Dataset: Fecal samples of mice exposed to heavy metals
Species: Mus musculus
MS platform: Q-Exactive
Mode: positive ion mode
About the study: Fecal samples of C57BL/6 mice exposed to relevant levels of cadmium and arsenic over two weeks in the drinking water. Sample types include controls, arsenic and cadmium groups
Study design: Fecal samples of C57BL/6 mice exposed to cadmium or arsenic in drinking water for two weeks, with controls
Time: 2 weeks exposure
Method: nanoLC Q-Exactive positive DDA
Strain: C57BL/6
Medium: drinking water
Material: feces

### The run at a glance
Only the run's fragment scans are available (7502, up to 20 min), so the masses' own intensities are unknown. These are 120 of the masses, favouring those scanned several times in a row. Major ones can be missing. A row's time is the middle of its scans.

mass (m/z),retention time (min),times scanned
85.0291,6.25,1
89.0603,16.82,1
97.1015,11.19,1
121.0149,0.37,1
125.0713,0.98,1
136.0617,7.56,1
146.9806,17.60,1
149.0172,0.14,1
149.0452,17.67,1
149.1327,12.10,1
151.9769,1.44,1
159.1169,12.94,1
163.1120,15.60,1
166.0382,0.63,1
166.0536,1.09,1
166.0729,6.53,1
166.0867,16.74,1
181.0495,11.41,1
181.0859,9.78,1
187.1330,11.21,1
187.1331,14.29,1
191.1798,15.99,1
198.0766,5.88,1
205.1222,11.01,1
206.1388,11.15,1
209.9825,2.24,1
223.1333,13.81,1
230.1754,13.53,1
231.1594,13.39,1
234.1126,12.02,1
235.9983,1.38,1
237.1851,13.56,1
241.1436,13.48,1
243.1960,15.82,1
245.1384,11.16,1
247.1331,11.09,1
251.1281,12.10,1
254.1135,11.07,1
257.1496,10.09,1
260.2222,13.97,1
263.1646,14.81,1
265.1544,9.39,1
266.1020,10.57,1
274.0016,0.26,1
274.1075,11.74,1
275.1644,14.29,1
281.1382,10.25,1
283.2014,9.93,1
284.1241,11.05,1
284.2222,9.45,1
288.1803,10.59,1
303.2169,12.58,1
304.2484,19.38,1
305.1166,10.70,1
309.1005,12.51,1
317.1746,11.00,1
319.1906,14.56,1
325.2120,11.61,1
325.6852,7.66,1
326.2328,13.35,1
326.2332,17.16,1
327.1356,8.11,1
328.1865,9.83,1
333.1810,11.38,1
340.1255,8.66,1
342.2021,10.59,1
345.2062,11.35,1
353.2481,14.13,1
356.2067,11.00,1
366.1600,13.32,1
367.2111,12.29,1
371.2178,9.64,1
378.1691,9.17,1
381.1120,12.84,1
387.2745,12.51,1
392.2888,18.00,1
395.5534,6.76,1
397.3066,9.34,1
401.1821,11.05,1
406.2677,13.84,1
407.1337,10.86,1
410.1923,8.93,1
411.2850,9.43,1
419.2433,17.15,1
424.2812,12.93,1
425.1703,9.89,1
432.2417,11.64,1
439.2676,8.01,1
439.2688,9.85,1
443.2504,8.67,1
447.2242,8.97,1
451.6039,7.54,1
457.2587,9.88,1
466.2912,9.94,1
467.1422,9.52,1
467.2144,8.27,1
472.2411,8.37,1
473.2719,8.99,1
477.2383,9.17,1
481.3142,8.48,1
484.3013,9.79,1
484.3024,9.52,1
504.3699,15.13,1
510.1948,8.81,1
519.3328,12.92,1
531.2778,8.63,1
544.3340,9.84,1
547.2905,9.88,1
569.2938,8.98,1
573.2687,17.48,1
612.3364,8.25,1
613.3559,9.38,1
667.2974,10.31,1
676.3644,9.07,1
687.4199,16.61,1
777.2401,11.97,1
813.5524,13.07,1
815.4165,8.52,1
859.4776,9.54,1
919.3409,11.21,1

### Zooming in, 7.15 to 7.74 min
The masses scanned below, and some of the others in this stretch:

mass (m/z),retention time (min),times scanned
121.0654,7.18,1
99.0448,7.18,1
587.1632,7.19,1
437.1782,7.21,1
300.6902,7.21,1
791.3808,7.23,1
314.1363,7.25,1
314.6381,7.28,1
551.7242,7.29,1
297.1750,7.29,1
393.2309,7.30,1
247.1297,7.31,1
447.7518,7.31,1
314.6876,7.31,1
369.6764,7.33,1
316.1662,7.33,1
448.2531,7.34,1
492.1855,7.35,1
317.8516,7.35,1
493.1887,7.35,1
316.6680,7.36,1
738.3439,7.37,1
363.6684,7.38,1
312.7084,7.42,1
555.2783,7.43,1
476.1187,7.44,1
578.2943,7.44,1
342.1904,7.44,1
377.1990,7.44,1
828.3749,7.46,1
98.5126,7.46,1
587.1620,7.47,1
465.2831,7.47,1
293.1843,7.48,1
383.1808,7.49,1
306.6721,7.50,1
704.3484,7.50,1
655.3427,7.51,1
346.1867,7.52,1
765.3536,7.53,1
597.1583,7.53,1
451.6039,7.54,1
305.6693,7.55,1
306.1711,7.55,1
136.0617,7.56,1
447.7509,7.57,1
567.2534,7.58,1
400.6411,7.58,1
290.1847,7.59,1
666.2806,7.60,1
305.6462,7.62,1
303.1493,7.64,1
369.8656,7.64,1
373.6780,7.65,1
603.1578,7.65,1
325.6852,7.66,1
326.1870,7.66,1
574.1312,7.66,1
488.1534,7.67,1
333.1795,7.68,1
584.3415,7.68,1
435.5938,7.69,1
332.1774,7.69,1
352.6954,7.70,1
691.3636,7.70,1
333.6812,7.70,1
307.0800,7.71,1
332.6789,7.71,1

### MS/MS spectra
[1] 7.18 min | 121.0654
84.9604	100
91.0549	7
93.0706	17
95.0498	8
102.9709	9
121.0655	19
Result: Tentative composition C8H9O+. This ion alone may not settle the call. Much of the strong signal is not assigned to this ion.

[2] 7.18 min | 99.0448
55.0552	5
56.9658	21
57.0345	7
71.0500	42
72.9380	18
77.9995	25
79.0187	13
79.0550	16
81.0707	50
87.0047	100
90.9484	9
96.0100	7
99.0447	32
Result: Tentative composition C5H7O2+. Much of the strong signal is not assigned to this ion.

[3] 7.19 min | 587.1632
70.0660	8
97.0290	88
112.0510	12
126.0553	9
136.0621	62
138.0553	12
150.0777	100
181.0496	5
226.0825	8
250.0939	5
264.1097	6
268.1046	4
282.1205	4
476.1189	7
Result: Likely CNc1ncnc2c1ncn2C1OC(CO)C(OP(=O)(O)OCC2OC(n3ccc(N)nc3=O)C(O)C2O)C1O (C20H27N8O11P, [M+H]+).
Fragment ions: 136.0621 C5H6N5+ protonated adenine; 126.0553 C6H8NO2+; 112.0510 C4H6N3O+; 97.0290 C5H5O2+; 70.0660 C4H8N+
Candidates for C20H27N8O11P [M+H]+, with the chance of each: CNc1ncnc2c1ncn2C1OC(CO)C(OP(=O)(O)OCC2OC(n3ccc(N)nc3=O)C(O)C2O)C1O (71%); none of these (29%)

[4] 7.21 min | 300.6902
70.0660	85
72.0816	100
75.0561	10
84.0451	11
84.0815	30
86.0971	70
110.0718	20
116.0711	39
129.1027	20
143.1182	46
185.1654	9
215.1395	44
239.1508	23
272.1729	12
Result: Small ions: 86.0971 C5H12N+, 84.0815 C5H10N+, 84.0451 C4H6NO+, 75.0561 C2H7N2O+, 72.0816 C4H10N+, 70.0660 C4H8N+.

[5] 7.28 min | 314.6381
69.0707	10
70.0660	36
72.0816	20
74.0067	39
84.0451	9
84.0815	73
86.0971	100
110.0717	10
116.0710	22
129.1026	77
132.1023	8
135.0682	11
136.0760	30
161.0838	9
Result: Small ions: 110.0717 C5H8N3+, 86.0971 C5H12N+, 84.0815 C5H10N+, 84.0451 C4H6NO+, 72.0816 C4H10N+, 70.0660 C4H8N+, 69.0707 C5H9+.

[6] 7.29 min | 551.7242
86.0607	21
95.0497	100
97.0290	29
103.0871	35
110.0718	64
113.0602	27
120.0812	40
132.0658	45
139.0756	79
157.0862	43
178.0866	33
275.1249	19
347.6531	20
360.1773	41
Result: Small ions: 132.0658 C5H10NO3+, 120.0812 C8H10N+, 110.0718 C5H8N3+, 103.0871 C4H11N2O+, 97.0290 C5H5O2+, 95.0497 C6H7O+, 86.0607 C4H8NO+.

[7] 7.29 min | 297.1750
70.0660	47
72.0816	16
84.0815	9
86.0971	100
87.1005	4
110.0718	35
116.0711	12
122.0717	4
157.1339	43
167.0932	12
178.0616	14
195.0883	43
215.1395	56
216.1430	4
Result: Small ions: 86.0971 C5H12N+, 84.0815 C5H10N+, 72.0816 C4H10N+, 70.0660 C4H8N+.

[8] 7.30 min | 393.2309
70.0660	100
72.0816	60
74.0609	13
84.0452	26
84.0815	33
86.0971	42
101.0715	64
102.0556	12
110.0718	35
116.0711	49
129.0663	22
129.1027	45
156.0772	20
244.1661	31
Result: Small ions: 156.0772 C6H10N3O2+, 129.0663 C5H9N2O2+, 116.0711 C5H10NO2+, 102.0556 C4H8NO2+, 101.0715 C4H9N2O+, 86.0971 C5H12N+, 84.0815 C5H10N+, 84.0452 C4H6NO+, 74.0609 C3H8NO+, 72.0816 C4H10N+, 70.0660 C4H8N+.

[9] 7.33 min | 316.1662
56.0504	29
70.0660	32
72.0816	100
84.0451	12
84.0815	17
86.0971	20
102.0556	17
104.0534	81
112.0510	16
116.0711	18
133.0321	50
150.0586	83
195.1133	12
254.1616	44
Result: Small ions: 116.0711 C5H10NO2+, 112.0510 C4H6N3O+, 102.0556 C4H8NO2+, 86.0971 C5H12N+, 84.0815 C5H10N+, 84.0451 C4H6NO+, 72.0816 C4H10N+, 70.0660 C4H8N+, 56.0504 C3H6N+.

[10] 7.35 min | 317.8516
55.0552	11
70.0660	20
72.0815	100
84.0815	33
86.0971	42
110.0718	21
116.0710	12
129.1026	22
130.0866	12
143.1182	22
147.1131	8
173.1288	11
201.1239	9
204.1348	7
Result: Small ions: 116.0710 C5H10NO2+, 110.0718 C5H8N3+, 86.0971 C5H12N+, 84.0815 C5H10N+, 72.0815 C4H10N+, 70.0660 C4H8N+, 55.0552 C4H7+.

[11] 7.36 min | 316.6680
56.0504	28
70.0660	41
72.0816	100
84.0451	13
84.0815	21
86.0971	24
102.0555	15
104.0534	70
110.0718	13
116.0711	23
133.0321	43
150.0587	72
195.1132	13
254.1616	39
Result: Small ions: 116.0711 C5H10NO2+, 110.0718 C5H8N3+, 102.0555 C4H8NO2+, 86.0971 C5H12N+, 84.0815 C5H10N+, 84.0451 C4H6NO+, 72.0816 C4H10N+, 70.0660 C4H8N+, 56.0504 C3H6N+.

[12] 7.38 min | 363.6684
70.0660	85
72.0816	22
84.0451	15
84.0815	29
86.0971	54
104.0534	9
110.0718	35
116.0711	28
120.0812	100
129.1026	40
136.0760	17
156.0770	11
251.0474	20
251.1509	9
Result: Small ions: 156.0770 C6H10N3O2+, 120.0812 C8H10N+, 116.0711 C5H10NO2+, 86.0971 C5H12N+, 84.0815 C5H10N+, 84.0451 C4H6NO+, 72.0816 C4H10N+, 70.0660 C4H8N+.

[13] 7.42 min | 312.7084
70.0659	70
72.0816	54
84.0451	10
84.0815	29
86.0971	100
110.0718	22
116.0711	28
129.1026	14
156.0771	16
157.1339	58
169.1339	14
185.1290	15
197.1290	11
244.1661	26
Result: Small ions: 110.0718 C5H8N3+, 86.0971 C5H12N+, 84.0815 C5H10N+, 84.0451 C4H6NO+, 72.0816 C4H10N+, 70.0659 C4H8N+.

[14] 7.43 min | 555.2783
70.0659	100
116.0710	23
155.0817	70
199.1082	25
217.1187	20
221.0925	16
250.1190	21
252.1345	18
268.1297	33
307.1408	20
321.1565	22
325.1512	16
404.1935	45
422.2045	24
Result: Likely formula C24H38N6O9 ([M+H]+, ion C24H39N6O9+).
Fragment ions: 422.2045 C19H28N5O6+; 268.1297 C12H18N3O4+; 252.1345 C12H18N3O3+; 250.1190 C12H16N3O3+; 221.0925 C11H13N2O3+; 217.1187 C9H17N2O4+; 199.1082 C9H15N2O3+; 155.0817 C7H11N2O2+; 116.0710 C5H10NO2+; 70.0659 C4H8N+

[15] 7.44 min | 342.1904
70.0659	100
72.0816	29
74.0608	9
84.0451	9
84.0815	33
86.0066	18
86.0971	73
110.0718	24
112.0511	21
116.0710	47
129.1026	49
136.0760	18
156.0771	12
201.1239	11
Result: Small ions: 156.0771 C6H10N3O2+, 116.0710 C5H10NO2+, 112.0511 C4H6N3O+, 110.0718 C5H8N3+, 86.0971 C5H12N+, 84.0815 C5H10N+, 84.0451 C4H6NO+, 74.0608 C3H8NO+, 72.0816 C4H10N+, 70.0659 C4H8N+.

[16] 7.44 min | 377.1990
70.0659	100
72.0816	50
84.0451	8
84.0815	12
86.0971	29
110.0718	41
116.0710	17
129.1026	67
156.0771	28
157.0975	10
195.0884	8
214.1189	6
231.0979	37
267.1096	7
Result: Small ions: 156.0771 C6H10N3O2+, 116.0710 C5H10NO2+, 110.0718 C5H8N3+, 86.0971 C5H12N+, 84.0815 C5H10N+, 84.0451 C4H6NO+, 72.0816 C4H10N+, 70.0659 C4H8N+.

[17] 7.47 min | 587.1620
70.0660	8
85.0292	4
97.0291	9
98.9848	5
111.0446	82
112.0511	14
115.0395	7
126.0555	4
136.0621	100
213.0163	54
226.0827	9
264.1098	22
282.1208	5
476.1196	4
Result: Likely formula C20H27N8O11P ([M+H]+, ion C20H28N8O11P+).
Fragment ions: 136.0621 C5H6N5+; 126.0555 C6H8NO2+; 115.0395 C5H7O3+; 112.0511 C4H6N3O+; 111.0446 C6H7O2+; 98.9848 H4O4P+; 97.0291 C5H5O2+; 85.0292 C4H5O2+; 70.0660 C4H8N+

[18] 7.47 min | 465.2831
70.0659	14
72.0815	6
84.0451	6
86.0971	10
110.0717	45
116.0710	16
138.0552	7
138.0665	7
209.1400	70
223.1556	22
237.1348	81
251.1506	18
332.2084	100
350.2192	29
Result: Likely formula C22H36N6O5 ([M+H]+, ion C22H37N6O5+).
Fragment ions: 350.2192 C17H28N5O3+; 332.2084 C17H26N5O2+; 251.1506 C12H19N4O2+; 237.1348 C11H17N4O2+; 138.0665 C6H8N3O+; 138.0552 C7H8NO2+; 116.0710 C5H10NO2+; 110.0717 C5H8N3+; 86.0971 C5H12N+; 84.0451 C4H6NO+; 72.0815 C4H10N+; 70.0659 C4H8N+

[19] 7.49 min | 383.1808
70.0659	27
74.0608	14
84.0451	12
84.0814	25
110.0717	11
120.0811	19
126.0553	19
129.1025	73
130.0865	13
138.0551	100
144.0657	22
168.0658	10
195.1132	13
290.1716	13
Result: Small ions: 144.0657 C6H10NO3+, 120.0811 C8H10N+, 110.0717 C5H8N3+, 84.0814 C5H10N+, 84.0451 C4H6NO+, 74.0608 C3H8NO+, 70.0659 C4H8N+.

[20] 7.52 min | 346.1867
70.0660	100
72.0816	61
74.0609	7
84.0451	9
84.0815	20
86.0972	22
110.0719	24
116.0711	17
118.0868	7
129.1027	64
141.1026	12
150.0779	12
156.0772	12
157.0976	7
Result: Small ions: 156.0772 C6H10N3O2+, 118.0868 C5H12NO2+, 116.0711 C5H10NO2+, 86.0972 C5H12N+, 84.0815 C5H10N+, 84.0451 C4H6NO+, 74.0609 C3H8NO+, 72.0816 C4H10N+, 70.0660 C4H8N+.

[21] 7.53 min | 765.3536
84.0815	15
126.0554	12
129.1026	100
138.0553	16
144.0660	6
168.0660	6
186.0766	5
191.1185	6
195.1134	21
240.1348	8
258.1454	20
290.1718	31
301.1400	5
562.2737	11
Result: Likely formula C31H52N6O16 ([M+H]+, ion C31H53N6O16+). Class: Carboxylic acids and derivatives.
Fragment ions: 301.1400 C13H21N2O6+; 290.1718 C12H24N3O5+; 258.1454 C11H20N3O4+; 240.1348 C11H18N3O3+; 195.1134 C10H15N2O2+; 191.1185 C11H15N2O+; 186.0766 C8H12NO4+; 168.0660 C8H10NO3+; 144.0660 C6H10NO3+; 138.0553 C7H8NO2+; 129.1026 C6H13N2O+; 126.0554 C6H8NO2+; 84.0815 C5H10N+
Candidates for C31H52N6O16 [M+H]+, with the chance of each: CC(=O)NC1C(O)OC(CO)C(O)C1OC(C)C(=O)NC(C)C(=O)NC(CCC(=O)NC(CCCCN)C(=O)NC(C)C(=O)OC(C)C(=O)O)C(=O)O (in silico) (17%); none of these (83%)

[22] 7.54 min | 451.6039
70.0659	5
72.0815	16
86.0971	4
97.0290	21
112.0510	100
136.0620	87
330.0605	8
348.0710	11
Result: Small ions: 112.0510 C4H6N3O+, 97.0290 C5H5O2+, 72.0815 C4H10N+, 70.0659 C4H8N+.

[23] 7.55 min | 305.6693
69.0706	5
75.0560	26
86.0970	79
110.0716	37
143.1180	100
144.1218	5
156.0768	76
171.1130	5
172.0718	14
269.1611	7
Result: Small ions: 86.0970 C5H12N+, 75.0560 C2H7N2O+.

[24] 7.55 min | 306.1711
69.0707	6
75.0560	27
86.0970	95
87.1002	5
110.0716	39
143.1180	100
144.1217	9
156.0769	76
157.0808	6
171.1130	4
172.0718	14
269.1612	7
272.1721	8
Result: Small ions: 156.0769 C6H10N3O2+, 110.0716 C5H8N3+, 86.0970 C5H12N+, 75.0560 C2H7N2O+, 69.0707 C5H9+.

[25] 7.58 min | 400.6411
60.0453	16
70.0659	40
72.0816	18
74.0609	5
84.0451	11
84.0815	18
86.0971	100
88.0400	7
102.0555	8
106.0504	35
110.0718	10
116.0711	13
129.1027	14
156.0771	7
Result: Small ions: 156.0771 C6H10N3O2+, 116.0711 C5H10NO2+, 106.0504 C3H8NO3+, 102.0555 C4H8NO2+, 88.0400 C3H6NO2+, 86.0971 C5H12N+, 84.0815 C5H10N+, 84.0451 C4H6NO+, 74.0609 C3H8NO+, 72.0816 C4H10N+, 70.0659 C4H8N+, 60.0453 C2H6NO+.

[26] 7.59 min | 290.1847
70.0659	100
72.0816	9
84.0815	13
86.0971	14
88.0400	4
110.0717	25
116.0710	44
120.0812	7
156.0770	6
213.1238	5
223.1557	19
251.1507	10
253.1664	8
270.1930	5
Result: Small ions: 156.0770 C6H10N3O2+, 120.0812 C8H10N+, 116.0710 C5H10NO2+, 110.0717 C5H8N3+, 86.0971 C5H12N+, 84.0815 C5H10N+, 72.0816 C4H10N+, 70.0659 C4H8N+.

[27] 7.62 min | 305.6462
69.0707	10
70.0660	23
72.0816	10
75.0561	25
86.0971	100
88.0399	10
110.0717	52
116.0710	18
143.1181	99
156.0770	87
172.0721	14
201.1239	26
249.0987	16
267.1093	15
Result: Small ions: 88.0399 C3H6NO2+, 86.0971 C5H12N+, 75.0561 C2H7N2O+, 72.0816 C4H10N+, 70.0660 C4H8N+, 69.0707 C5H9+.

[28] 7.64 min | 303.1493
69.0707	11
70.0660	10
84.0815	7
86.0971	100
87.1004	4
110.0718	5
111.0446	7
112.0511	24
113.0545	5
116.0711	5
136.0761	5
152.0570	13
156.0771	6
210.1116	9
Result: Tentative formulas, best first: C12H23N4O3S+, score 0.23. Small ions: 156.0771 C6H10N3O2+, 116.0711 C5H10NO2+, 111.0446 C6H7O2+, 110.0718 C5H8N3+, 86.0971 C5H12N+, 84.0815 C5H10N+, 70.0660 C4H8N+, 69.0707 C5H9+.

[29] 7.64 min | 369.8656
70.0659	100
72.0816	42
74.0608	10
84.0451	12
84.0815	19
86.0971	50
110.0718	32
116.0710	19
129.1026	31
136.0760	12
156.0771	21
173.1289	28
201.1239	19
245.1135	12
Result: Small ions: 156.0771 C6H10N3O2+, 116.0710 C5H10NO2+, 110.0718 C5H8N3+, 86.0971 C5H12N+, 84.0815 C5H10N+, 84.0451 C4H6NO+, 74.0608 C3H8NO+, 72.0816 C4H10N+, 70.0659 C4H8N+.

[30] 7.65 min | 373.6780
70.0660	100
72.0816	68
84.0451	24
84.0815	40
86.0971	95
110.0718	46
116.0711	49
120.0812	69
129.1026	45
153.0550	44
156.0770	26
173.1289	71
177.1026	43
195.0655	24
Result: Small ions: 156.0770 C6H10N3O2+, 120.0812 C8H10N+, 116.0711 C5H10NO2+, 110.0718 C5H8N3+, 86.0971 C5H12N+, 84.0815 C5H10N+, 84.0451 C4H6NO+, 72.0816 C4H10N+, 70.0660 C4H8N+.

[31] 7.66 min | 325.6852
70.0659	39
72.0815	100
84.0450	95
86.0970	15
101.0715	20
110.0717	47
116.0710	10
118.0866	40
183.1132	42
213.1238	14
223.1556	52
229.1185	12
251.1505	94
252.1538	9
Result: Small ions: 118.0866 C5H12NO2+, 116.0710 C5H10NO2+, 110.0717 C5H8N3+, 101.0715 C4H9N2O+, 86.0970 C5H12N+, 84.0450 C4H6NO+, 72.0815 C4H10N+, 70.0659 C4H8N+.

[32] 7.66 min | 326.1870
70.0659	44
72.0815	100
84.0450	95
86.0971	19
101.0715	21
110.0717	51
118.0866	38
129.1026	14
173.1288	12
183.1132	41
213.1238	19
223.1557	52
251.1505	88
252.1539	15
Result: Small ions: 118.0866 C5H12NO2+, 110.0717 C5H8N3+, 101.0715 C4H9N2O+, 86.0971 C5H12N+, 84.0450 C4H6NO+, 72.0815 C4H10N+, 70.0659 C4H8N+.

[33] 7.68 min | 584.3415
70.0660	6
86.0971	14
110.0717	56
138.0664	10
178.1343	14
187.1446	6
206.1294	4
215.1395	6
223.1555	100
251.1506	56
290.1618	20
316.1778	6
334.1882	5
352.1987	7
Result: Likely formula C26H45N7O8 ([M+H]+, ion C26H46N7O8+).
Fragment ions: 215.1395 C10H19N2O3+; 206.1294 C11H16N3O+; 187.1446 C9H19N2O2+; 178.1343 C10H16N3+; 138.0664 C6H8N3O+; 110.0717 C5H8N3+; 86.0971 C5H12N+; 70.0660 C4H8N+

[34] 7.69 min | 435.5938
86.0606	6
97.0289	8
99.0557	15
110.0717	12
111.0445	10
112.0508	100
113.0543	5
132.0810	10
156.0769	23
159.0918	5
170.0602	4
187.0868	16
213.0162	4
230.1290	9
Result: Small ions: 156.0769 C6H10N3O2+, 132.0810 C9H10N+, 112.0508 C4H6N3O+, 110.0717 C5H8N3+, 99.0557 C4H7N2O+, 97.0289 C5H5O2+, 86.0606 C4H8NO+.

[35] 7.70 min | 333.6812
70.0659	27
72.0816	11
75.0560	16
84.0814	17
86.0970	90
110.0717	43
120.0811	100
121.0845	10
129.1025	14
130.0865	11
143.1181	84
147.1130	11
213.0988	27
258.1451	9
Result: Small ions: 120.0811 C8H10N+, 110.0717 C5H8N3+, 86.0970 C5H12N+, 84.0814 C5H10N+, 75.0560 C2H7N2O+, 72.0816 C4H10N+, 70.0659 C4H8N+.

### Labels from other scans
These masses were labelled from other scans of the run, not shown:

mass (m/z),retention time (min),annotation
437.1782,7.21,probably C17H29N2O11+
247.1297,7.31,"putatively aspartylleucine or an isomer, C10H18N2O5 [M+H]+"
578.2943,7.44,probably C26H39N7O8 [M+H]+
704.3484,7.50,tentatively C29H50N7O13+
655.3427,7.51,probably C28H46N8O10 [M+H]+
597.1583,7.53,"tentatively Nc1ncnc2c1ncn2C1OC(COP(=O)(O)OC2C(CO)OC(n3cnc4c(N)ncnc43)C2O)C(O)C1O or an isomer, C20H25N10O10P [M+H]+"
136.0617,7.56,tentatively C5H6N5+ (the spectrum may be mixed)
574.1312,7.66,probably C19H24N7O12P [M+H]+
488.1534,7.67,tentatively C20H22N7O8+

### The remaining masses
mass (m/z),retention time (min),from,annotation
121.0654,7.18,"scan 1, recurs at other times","tentatively C8H9O+ (the spectrum may be mixed) (perhaps background, or a peak's tail)"
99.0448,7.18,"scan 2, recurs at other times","tentatively C5H7O2+ (the spectrum may be mixed) (perhaps background, or a peak's tail)"
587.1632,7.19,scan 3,"likely CNc1ncnc2c1ncn2C1OC(CO)C(OP(=O)(O)OCC2OC(n3ccc(N)nc3=O)C(O)C2O)C1O, C20H27N8O11P [M+H]+"
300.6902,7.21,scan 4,not assigned
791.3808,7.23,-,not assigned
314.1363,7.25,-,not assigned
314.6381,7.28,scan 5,not assigned
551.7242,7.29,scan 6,not assigned
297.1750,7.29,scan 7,not assigned
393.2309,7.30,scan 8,not assigned
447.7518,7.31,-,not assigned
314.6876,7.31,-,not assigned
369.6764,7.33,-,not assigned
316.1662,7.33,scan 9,not assigned
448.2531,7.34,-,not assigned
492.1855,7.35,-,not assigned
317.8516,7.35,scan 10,not assigned
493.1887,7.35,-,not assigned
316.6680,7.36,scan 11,not assigned
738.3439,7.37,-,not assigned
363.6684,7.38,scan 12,not assigned
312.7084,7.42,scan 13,not assigned
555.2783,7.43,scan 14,probably C24H38N6O9 [M+H]+
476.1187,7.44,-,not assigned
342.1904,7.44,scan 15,not assigned
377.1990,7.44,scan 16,not assigned
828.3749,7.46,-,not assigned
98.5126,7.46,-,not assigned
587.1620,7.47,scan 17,probably C20H27N8O11P [M+H]+
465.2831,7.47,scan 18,probably C22H36N6O5 [M+H]+
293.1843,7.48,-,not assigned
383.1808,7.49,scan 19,not assigned
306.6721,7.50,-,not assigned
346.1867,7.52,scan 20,not assigned
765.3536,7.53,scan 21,probably C31H52N6O16 [M+H]+
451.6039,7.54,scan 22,not assigned
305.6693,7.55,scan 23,not assigned
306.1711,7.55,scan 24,not assigned
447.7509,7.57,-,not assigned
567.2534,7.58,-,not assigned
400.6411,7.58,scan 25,not assigned
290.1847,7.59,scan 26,not assigned
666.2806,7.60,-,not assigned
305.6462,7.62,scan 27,not assigned
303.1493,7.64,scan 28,not assigned
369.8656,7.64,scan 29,not assigned
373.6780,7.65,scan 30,not assigned
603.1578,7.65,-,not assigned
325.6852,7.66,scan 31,not assigned
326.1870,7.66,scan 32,not assigned
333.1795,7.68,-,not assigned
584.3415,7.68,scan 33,probably C26H45N7O8 [M+H]+
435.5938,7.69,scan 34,not assigned
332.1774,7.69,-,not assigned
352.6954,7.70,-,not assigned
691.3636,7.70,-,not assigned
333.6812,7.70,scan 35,not assigned
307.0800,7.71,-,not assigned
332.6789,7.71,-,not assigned